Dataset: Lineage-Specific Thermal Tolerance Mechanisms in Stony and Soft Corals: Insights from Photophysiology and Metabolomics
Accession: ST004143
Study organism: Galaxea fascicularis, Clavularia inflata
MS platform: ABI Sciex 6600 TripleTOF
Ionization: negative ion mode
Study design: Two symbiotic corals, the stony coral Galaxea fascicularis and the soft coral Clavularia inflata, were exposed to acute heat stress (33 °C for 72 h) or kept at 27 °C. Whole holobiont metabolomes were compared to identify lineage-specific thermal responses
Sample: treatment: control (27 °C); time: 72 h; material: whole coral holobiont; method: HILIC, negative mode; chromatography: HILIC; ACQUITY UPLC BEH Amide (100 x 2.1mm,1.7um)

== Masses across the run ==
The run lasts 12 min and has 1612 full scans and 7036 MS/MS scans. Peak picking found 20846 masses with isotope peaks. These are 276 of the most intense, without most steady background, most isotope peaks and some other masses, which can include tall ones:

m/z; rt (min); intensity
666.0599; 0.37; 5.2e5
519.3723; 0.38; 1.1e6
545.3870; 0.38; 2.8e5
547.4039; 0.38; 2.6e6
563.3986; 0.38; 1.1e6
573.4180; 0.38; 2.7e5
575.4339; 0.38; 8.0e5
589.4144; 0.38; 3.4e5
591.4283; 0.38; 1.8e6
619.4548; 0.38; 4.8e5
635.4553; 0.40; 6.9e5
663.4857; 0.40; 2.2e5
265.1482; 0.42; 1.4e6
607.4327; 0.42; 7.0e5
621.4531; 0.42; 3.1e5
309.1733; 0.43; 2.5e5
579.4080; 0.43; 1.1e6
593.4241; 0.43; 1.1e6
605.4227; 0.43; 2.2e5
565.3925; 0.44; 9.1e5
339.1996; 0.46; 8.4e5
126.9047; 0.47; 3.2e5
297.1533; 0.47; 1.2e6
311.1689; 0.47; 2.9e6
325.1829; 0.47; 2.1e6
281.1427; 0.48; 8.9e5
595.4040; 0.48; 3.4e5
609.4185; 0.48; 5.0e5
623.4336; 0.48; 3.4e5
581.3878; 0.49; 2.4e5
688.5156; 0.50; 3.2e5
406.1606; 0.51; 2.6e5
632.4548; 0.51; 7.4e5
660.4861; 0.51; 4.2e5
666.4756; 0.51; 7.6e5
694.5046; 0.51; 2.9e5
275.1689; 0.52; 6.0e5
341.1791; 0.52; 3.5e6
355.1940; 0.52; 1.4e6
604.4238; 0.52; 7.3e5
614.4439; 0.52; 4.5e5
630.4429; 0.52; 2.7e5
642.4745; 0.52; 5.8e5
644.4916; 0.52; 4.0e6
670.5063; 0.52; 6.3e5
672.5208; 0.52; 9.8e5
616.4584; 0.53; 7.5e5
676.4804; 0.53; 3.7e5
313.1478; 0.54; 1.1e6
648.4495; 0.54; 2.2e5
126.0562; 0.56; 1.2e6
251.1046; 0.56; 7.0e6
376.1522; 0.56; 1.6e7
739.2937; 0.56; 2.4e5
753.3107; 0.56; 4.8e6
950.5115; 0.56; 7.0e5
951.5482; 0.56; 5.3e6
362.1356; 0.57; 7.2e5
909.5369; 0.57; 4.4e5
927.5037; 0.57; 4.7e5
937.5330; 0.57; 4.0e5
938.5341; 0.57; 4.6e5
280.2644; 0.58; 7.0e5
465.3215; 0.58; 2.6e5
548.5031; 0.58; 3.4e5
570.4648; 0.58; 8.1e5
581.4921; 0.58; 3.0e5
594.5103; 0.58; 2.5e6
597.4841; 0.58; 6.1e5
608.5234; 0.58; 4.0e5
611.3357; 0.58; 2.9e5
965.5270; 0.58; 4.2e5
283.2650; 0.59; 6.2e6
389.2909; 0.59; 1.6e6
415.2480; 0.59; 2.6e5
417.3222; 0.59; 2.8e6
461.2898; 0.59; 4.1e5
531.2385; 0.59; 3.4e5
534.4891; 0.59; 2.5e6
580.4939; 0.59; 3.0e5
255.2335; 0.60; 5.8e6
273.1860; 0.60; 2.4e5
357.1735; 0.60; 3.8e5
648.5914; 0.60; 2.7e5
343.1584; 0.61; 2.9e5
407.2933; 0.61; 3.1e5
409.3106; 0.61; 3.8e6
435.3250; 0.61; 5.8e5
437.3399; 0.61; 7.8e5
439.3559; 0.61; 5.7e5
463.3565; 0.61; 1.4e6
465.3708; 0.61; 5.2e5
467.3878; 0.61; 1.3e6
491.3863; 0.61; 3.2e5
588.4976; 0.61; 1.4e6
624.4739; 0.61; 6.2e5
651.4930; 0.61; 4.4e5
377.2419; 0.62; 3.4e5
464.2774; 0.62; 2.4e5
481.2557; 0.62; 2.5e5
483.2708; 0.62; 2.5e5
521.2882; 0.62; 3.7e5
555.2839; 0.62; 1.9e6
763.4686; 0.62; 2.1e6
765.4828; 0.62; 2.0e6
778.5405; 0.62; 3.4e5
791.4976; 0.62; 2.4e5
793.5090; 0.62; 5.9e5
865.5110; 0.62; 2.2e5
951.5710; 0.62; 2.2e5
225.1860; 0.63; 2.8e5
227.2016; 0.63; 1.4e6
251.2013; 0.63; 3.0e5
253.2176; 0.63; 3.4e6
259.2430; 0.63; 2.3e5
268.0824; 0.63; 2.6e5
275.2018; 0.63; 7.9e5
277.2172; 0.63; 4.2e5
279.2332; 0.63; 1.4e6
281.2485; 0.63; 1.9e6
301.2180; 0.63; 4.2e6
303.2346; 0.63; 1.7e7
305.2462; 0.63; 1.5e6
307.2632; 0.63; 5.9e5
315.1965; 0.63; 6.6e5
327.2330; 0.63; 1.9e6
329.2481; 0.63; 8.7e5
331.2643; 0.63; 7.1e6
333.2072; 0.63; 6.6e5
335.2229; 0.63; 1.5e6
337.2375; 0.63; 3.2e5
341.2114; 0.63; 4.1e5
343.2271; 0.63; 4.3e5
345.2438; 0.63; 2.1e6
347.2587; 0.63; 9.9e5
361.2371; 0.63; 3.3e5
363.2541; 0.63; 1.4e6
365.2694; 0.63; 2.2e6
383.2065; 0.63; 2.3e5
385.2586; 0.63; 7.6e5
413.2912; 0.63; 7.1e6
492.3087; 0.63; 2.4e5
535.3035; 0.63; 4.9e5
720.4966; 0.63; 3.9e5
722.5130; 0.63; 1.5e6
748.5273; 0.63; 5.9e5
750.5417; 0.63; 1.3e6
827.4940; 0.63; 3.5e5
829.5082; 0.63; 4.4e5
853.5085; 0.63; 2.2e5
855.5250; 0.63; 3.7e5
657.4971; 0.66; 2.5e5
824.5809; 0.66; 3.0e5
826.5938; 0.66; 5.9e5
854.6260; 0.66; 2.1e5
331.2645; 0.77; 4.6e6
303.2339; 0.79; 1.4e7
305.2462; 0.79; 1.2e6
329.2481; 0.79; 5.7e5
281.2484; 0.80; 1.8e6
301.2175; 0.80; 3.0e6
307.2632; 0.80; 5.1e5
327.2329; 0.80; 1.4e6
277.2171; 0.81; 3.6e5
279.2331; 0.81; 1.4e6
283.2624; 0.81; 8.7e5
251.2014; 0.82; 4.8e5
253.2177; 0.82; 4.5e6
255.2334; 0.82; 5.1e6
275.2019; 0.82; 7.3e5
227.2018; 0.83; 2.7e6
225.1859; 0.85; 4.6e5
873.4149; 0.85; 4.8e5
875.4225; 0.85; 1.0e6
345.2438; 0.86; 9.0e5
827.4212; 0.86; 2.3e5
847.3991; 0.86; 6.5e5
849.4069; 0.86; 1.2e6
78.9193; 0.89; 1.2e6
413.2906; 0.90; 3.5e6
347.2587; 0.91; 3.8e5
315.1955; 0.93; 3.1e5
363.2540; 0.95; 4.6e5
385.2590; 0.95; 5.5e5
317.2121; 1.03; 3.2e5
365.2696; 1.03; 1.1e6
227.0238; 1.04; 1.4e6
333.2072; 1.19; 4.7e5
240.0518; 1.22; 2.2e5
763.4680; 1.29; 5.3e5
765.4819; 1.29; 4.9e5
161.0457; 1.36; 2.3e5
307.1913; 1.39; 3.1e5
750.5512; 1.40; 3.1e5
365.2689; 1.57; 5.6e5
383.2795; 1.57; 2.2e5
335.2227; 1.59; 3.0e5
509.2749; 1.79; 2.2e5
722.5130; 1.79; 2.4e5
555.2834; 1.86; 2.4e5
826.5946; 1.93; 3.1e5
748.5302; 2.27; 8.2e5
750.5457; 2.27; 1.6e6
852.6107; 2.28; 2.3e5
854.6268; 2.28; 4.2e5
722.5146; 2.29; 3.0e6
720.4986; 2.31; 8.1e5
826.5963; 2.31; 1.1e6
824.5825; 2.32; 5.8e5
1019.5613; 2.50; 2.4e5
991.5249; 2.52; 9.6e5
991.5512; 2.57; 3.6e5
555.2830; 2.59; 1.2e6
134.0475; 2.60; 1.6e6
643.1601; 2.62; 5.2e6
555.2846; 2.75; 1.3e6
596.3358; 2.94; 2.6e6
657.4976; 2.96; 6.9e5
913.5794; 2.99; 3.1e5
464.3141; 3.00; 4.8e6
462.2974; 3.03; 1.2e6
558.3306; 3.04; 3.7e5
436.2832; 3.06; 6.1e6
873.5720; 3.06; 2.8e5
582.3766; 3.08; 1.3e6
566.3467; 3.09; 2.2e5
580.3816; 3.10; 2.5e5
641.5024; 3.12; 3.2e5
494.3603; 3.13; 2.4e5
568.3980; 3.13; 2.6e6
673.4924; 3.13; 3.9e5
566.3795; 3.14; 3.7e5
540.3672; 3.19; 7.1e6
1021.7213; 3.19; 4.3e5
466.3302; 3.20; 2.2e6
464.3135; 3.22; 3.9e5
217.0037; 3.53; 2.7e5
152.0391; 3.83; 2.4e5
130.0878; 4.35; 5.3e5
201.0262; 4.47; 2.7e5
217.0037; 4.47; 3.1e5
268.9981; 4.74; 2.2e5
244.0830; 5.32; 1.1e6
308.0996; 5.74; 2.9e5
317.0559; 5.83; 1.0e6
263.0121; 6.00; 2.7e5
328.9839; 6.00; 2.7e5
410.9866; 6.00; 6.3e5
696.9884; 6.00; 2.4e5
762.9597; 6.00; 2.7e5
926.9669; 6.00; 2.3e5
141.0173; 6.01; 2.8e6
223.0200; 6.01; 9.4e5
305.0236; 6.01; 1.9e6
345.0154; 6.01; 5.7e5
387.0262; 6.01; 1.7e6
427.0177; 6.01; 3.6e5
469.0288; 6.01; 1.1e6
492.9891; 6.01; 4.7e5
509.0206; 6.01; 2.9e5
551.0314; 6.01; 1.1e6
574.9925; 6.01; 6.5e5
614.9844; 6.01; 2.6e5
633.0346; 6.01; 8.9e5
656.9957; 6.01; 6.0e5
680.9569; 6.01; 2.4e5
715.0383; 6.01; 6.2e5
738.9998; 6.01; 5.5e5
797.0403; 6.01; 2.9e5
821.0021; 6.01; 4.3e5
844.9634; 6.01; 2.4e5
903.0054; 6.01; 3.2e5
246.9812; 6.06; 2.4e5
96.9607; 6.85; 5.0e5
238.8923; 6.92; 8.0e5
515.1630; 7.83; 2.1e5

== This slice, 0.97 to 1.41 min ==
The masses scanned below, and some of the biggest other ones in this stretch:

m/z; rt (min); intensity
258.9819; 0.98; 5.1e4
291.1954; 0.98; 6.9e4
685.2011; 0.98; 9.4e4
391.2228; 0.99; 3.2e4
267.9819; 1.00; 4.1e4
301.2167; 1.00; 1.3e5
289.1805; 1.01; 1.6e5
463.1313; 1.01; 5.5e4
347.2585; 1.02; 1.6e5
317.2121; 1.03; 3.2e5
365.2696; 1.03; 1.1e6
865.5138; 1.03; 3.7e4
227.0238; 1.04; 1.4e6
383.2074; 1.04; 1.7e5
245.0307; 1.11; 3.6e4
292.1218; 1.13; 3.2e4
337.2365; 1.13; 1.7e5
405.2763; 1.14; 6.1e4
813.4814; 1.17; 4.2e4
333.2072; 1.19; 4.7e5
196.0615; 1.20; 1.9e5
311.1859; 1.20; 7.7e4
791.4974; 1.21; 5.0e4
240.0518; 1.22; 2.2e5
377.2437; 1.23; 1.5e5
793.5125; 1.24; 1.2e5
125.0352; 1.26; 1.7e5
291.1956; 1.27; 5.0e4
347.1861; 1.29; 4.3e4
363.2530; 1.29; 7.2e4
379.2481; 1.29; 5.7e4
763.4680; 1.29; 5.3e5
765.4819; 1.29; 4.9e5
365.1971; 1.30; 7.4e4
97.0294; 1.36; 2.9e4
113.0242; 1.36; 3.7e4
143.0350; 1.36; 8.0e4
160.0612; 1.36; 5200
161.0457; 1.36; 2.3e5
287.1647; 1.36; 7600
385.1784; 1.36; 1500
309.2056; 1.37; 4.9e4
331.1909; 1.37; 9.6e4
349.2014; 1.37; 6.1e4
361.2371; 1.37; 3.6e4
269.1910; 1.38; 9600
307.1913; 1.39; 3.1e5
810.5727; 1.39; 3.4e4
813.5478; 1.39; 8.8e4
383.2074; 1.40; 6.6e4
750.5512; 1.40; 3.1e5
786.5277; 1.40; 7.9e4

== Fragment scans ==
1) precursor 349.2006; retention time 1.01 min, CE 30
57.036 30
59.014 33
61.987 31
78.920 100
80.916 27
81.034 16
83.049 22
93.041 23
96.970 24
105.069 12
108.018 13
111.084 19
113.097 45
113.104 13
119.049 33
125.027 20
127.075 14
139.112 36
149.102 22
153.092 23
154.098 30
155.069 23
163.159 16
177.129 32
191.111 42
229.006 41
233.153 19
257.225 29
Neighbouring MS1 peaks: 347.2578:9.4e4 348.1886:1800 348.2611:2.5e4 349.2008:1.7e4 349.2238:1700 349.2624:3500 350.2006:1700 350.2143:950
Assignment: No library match. Formula: undetermined. By mass alone: 154.098 C7H12N3O-, 113.097 C7H13O-, 59.014 C2H3O2-.

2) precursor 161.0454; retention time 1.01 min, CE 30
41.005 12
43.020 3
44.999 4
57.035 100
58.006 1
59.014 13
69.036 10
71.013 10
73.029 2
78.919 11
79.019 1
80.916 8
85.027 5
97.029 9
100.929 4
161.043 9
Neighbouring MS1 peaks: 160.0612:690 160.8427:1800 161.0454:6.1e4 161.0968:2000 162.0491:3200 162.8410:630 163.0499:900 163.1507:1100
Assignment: C6H9O5-; most likely C6H10O5 as [M-H]-. No structure assigned. Confidence 0.88.
Fragment ions: 97.029 C5H5O2-; 59.014 C2H3O2-; 57.035 C3H5O-
Ranked candidates for C6H10O5 [M-H]-: 5,6-dihydroxy-2-oxohexanoic acid, O=C(O)C(=O)CCC(O)CO: 0.07; 1,6-anhydro-b-glucose, OC1C2COC(O2)C(O)C1O: 0.04; 3-hydroxy-5-(hydroxymethyl)oxolane-3-carboxylic acid, O=C(O)C1(O)COC(CO)C1: 0.03; other: 0.86

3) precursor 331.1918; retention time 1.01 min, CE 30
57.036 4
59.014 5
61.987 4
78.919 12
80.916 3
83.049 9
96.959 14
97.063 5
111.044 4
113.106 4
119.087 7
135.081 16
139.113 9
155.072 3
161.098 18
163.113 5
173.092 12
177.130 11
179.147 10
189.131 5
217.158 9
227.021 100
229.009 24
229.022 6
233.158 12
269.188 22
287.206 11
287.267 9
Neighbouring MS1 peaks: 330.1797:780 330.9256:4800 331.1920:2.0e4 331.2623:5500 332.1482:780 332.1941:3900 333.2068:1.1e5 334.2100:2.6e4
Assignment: The ion is C20H27O4-. Much of the strong signal is not assigned to this ion.

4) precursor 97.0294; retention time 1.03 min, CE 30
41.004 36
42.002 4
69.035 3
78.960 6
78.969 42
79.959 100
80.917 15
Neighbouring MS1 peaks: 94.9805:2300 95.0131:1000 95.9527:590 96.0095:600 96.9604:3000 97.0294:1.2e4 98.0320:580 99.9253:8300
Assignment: Ion formula probably C5H5O2-. Much of the strong signal is not assigned to this ion.

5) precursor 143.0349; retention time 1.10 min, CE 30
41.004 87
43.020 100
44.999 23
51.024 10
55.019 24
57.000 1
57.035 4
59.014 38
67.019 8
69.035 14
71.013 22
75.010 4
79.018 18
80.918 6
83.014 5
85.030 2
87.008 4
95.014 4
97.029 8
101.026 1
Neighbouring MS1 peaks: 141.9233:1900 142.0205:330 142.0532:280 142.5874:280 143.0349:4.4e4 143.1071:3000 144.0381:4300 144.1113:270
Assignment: The ion is C6H7O4-. Confidence 1.00.
Fragment ions: 97.029 C5H5O2-; 95.014 C5H3O2-; 87.008 C3H3O3-; 83.014 C4H3O2-; 79.018 C5H3O-; 71.013 C3H3O2-; 69.035 C4H5O-; 67.019 C4H3O-; 59.014 C2H3O2-; 55.019 C3H3O-; 51.024 C4H3-; 44.999 CHO2-; 43.020 C2H3O-; 41.004 C2HO-

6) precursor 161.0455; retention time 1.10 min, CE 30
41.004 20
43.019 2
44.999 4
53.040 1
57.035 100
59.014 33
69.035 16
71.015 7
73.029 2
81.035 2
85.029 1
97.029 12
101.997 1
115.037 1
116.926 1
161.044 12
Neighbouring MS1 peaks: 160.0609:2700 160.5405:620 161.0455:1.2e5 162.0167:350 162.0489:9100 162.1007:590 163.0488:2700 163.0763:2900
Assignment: C6H9O5-; most likely C6H10O5 as [M-H]-. No structure assigned. Confidence 0.89.
Fragment ions: 161.044 precursor; 97.029 C5H5O2-; 69.035 C4H5O-; 59.014 C2H3O2-; 57.035 C3H5O-; 41.004 C2HO-
Ranked candidates for C6H10O5 [M-H]-: 5,6-dihydroxy-2-oxohexanoic acid, O=C(O)C(=O)CCC(O)CO: 0.07; 1,6-anhydro-b-glucose, OC1C2COC(O2)C(O)C1O: 0.04; 3-hydroxy-5-(hydroxymethyl)oxolane-3-carboxylic acid, O=C(O)C1(O)COC(CO)C1: 0.03; other: 0.86

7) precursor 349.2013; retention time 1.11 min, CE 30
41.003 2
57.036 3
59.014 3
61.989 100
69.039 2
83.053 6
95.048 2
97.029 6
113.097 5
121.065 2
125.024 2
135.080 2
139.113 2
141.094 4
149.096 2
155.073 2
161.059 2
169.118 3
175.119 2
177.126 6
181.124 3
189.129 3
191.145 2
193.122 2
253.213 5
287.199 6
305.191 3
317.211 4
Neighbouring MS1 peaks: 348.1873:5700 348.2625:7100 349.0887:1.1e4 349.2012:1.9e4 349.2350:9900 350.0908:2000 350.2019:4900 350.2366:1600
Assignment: Ion formula probably C20H29O5-. This scan alone may not settle the call. Much of the strong signal is not assigned to this ion. The spectrum may be mixed.

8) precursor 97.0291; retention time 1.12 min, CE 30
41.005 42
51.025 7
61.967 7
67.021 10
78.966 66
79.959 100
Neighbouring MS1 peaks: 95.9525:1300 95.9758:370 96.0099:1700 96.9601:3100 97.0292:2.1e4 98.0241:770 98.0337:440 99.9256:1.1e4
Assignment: The ion is C5H5O2-. Possibly formed in the source. Much of the strong signal is not assigned to this ion.

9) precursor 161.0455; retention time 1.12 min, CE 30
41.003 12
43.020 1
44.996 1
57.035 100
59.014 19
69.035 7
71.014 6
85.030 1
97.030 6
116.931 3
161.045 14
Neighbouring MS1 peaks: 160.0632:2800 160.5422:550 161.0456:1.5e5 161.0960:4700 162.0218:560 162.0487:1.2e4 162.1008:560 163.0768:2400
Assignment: C6H9O5-; most likely C6H10O5 as [M-H]-. No structure assigned. Confidence 0.89.
Fragment ions: 161.045 precursor; 97.030 C5H5O2-; 71.014 C3H3O2-; 69.035 C4H5O-; 59.014 C2H3O2-; 57.035 C3H5O-; 41.003 C2HO-
Ranked candidates for C6H10O5 [M-H]-: 5,6-dihydroxy-2-oxohexanoic acid, O=C(O)C(=O)CCC(O)CO: 0.07; 1,6-anhydro-b-glucose, OC1C2COC(O2)C(O)C1O: 0.04; 3-hydroxy-5-(hydroxymethyl)oxolane-3-carboxylic acid, O=C(O)C1(O)COC(CO)C1: 0.03; other: 0.86

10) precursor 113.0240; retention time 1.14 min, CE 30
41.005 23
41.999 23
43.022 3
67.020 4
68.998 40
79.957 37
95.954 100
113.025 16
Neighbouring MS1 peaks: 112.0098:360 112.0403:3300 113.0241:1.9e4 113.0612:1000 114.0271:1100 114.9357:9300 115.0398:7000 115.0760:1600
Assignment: C5H5O3-; most likely C5H6O3 as [M-H]-. No structure assigned. Much of the strong signal is not assigned to this ion.

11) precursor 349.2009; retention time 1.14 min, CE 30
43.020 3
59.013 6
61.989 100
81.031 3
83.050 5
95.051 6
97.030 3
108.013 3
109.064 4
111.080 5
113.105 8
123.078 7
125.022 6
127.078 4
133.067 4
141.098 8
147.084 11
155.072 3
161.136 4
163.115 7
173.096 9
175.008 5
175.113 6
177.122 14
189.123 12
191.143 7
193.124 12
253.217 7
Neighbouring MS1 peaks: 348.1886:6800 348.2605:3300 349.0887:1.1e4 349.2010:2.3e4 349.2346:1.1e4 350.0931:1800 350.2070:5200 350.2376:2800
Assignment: Ion formula probably C20H29O5-. This scan alone may not settle the call. Much of the strong signal is not assigned to this ion.

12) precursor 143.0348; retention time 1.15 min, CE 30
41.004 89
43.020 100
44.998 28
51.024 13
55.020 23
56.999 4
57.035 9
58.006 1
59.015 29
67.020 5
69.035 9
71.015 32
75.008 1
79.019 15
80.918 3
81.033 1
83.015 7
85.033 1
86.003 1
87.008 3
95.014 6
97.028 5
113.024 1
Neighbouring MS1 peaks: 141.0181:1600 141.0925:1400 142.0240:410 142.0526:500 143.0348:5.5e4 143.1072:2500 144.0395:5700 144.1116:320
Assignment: The ion is C6H7O4-. Confidence 1.00.
Fragment ions: 95.014 C5H3O2-; 79.019 C5H3O-; 69.035 C4H5O-; 67.020 C4H3O-; 59.015 C2H3O2-; 57.035 C3H5O-; 56.999 C2HO2-; 55.020 C3H3O-; 51.024 C4H3-; 44.998 CHO2-; 43.020 C2H3O-; 41.004 C2HO-

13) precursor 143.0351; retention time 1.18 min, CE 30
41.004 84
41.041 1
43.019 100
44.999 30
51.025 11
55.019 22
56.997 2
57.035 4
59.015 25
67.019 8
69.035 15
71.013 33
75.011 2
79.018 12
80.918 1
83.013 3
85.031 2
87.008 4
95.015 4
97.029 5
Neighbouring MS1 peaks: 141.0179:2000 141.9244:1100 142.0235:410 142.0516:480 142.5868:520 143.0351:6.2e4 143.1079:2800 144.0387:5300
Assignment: The ion is C6H7O4-. Confidence 1.00.
Fragment ions: 97.029 C5H5O2-; 87.008 C3H3O3-; 79.018 C5H3O-; 71.013 C3H3O2-; 69.035 C4H5O-; 67.019 C4H3O-; 59.015 C2H3O2-; 57.035 C3H5O-; 55.019 C3H3O-; 51.025 C4H3-; 44.999 CHO2-; 43.019 C2H3O-; 41.004 C2HO-

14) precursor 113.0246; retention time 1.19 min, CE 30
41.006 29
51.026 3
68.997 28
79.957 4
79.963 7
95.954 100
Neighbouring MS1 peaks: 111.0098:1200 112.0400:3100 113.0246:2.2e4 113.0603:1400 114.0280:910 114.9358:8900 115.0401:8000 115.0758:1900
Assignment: The ion is C5H5O3-. This scan alone may not settle the call. Much of the strong signal is not assigned to this ion.

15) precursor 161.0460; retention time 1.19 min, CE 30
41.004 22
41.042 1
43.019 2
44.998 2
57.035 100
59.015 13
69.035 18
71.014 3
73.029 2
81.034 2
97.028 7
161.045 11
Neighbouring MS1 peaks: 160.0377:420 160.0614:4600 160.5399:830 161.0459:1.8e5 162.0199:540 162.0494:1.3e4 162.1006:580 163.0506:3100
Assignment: The ion is C6H9O5-. Confidence 1.00.
Fragment ions: 161.045 precursor; 69.035 C4H5O-; 59.015 C2H3O2-; 57.035 C3H5O-; 41.004 C2HO-

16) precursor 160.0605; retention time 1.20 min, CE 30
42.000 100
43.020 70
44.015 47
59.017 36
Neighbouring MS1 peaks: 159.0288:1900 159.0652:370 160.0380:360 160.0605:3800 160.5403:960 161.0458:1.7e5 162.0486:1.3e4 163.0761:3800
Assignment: The ion is C6H10NO4-. This scan alone may not settle the call. Much of the strong signal is not assigned to this ion.

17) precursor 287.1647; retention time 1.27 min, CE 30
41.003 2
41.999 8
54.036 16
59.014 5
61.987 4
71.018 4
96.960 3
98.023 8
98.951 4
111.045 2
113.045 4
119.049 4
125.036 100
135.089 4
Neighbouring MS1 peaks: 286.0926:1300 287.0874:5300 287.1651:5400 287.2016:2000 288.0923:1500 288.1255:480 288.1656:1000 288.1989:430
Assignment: Ion formula probably C18H23O3-. This ion alone may not settle the call. Much of the strong signal is not assigned to this ion. The spectrum may be mixed.

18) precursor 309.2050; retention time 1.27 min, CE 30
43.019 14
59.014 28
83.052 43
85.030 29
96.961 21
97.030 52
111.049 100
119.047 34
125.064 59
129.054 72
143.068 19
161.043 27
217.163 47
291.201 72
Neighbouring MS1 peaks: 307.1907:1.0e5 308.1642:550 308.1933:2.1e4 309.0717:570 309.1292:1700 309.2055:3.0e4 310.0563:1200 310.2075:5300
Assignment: Ion formula probably C18H29O4-. This scan alone may not settle the call. Much of the strong signal is not assigned to this ion.

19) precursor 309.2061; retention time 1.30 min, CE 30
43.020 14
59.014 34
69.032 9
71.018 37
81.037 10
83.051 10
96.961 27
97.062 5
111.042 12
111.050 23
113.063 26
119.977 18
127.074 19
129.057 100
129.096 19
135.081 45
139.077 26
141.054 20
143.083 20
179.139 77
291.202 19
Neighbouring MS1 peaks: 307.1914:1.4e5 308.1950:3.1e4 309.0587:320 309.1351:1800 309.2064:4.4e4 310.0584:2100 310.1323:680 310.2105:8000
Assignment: Ion formula probably C18H29O4-.

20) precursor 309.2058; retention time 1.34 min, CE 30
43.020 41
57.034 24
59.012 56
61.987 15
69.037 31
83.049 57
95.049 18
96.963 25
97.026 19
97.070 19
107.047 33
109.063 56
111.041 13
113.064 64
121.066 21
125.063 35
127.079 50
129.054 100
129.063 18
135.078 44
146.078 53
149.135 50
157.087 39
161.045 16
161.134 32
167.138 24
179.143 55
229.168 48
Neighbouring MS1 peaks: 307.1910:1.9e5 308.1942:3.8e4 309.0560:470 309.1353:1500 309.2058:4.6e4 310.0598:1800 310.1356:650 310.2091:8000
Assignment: Ion formula probably C18H29O4-. This scan alone may not settle the call. Much of the strong signal is not assigned to this ion.

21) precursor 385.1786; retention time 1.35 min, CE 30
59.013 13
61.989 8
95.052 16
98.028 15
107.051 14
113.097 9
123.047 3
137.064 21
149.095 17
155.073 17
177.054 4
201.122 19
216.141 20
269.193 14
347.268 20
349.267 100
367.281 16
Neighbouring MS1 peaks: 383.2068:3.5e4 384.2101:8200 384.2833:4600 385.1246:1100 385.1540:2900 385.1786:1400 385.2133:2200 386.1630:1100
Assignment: Ion formula probably C20H30ClO5-. This ion alone may not settle the call. Much of the strong signal is not assigned to this ion. The spectrum may be mixed.

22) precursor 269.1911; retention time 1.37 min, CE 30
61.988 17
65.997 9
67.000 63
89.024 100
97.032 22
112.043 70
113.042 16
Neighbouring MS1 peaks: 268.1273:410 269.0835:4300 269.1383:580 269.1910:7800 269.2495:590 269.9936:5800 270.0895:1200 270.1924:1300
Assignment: Ion formula probably C19H25O-. Possibly formed in the source. Much of the strong signal is not assigned to this ion.

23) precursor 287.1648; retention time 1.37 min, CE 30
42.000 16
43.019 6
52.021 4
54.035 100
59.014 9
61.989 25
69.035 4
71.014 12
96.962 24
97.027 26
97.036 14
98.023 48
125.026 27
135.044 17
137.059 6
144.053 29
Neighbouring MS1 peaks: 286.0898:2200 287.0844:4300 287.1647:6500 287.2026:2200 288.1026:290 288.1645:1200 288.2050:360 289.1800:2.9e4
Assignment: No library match. Formula: undetermined. By mass alone: 71.014 C3H3O2-, 59.014 C2H3O2-, 54.035 C3H4N-, 43.019 C2H3O-. The spectrum may be mixed.

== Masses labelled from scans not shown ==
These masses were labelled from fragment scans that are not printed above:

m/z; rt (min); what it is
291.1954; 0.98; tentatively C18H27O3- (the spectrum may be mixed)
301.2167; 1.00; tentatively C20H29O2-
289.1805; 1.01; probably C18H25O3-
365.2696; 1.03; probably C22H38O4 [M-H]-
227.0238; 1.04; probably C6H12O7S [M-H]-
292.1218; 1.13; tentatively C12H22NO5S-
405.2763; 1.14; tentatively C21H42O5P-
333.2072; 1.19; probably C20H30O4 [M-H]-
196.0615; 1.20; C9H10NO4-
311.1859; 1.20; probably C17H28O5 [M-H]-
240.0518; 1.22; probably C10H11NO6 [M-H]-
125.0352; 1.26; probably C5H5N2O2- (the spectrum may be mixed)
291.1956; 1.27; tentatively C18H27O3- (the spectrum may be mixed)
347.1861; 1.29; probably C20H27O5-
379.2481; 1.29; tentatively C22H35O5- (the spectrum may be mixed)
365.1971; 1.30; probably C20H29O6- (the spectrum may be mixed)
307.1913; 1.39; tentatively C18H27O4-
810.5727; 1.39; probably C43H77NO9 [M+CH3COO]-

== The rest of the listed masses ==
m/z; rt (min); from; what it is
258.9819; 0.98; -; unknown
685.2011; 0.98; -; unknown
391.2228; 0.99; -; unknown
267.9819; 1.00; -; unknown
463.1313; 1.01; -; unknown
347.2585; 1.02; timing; probably [M-H-H2O]- of the molecule that gives 365.2696 (C22H38O4)
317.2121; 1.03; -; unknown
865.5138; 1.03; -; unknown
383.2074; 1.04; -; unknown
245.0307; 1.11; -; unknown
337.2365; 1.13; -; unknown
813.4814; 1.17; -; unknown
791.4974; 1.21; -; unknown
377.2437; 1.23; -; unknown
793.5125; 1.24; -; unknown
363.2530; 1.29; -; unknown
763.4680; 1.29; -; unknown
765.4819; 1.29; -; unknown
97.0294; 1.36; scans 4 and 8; tentatively C5H5O2- (the spectrum may be mixed)
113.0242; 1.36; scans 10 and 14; probably C5H6O3 [M-H]- (the spectrum may be mixed)
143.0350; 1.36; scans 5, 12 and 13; C6H7O4-
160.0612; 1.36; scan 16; probably C6H10NO4- (the spectrum may be mixed)
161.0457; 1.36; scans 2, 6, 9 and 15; probably C6H10O5 [M-H]-
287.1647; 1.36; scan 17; tentatively C18H23O3- (the spectrum may be mixed)
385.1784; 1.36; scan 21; tentatively C20H30ClO5- (the spectrum may be mixed)
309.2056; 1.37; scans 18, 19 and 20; tentatively C18H29O4- (the spectrum may be mixed)
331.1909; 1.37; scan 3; probably C20H27O4- (the spectrum may be mixed)
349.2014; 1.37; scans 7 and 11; tentatively C20H29O5- (the spectrum may be mixed)
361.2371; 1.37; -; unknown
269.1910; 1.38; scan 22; tentatively C19H25O- (the spectrum may be mixed)
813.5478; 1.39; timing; probably [M+NO3]- of the molecule that gives 810.5727 (C43H77NO9)
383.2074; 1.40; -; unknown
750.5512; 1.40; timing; probably [M-H]- of the molecule that gives 810.5727 (C43H77NO9)
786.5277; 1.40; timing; probably [M+Cl]- of the molecule that gives 810.5727 (C43H77NO9)

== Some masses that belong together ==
- At 1.03 min, 2 masses probably come from one molecule, C22H38O4: 365.2696 [M-H]- and 347.2585 [M-H-H2O]-.
- At 1.39 min, 4 masses probably come from one molecule, C43H77NO9: 810.5727 [M+CH3COO]-, 750.5512 [M-H]-, 786.5277 [M+Cl]- and 813.5478 [M+NO3]-.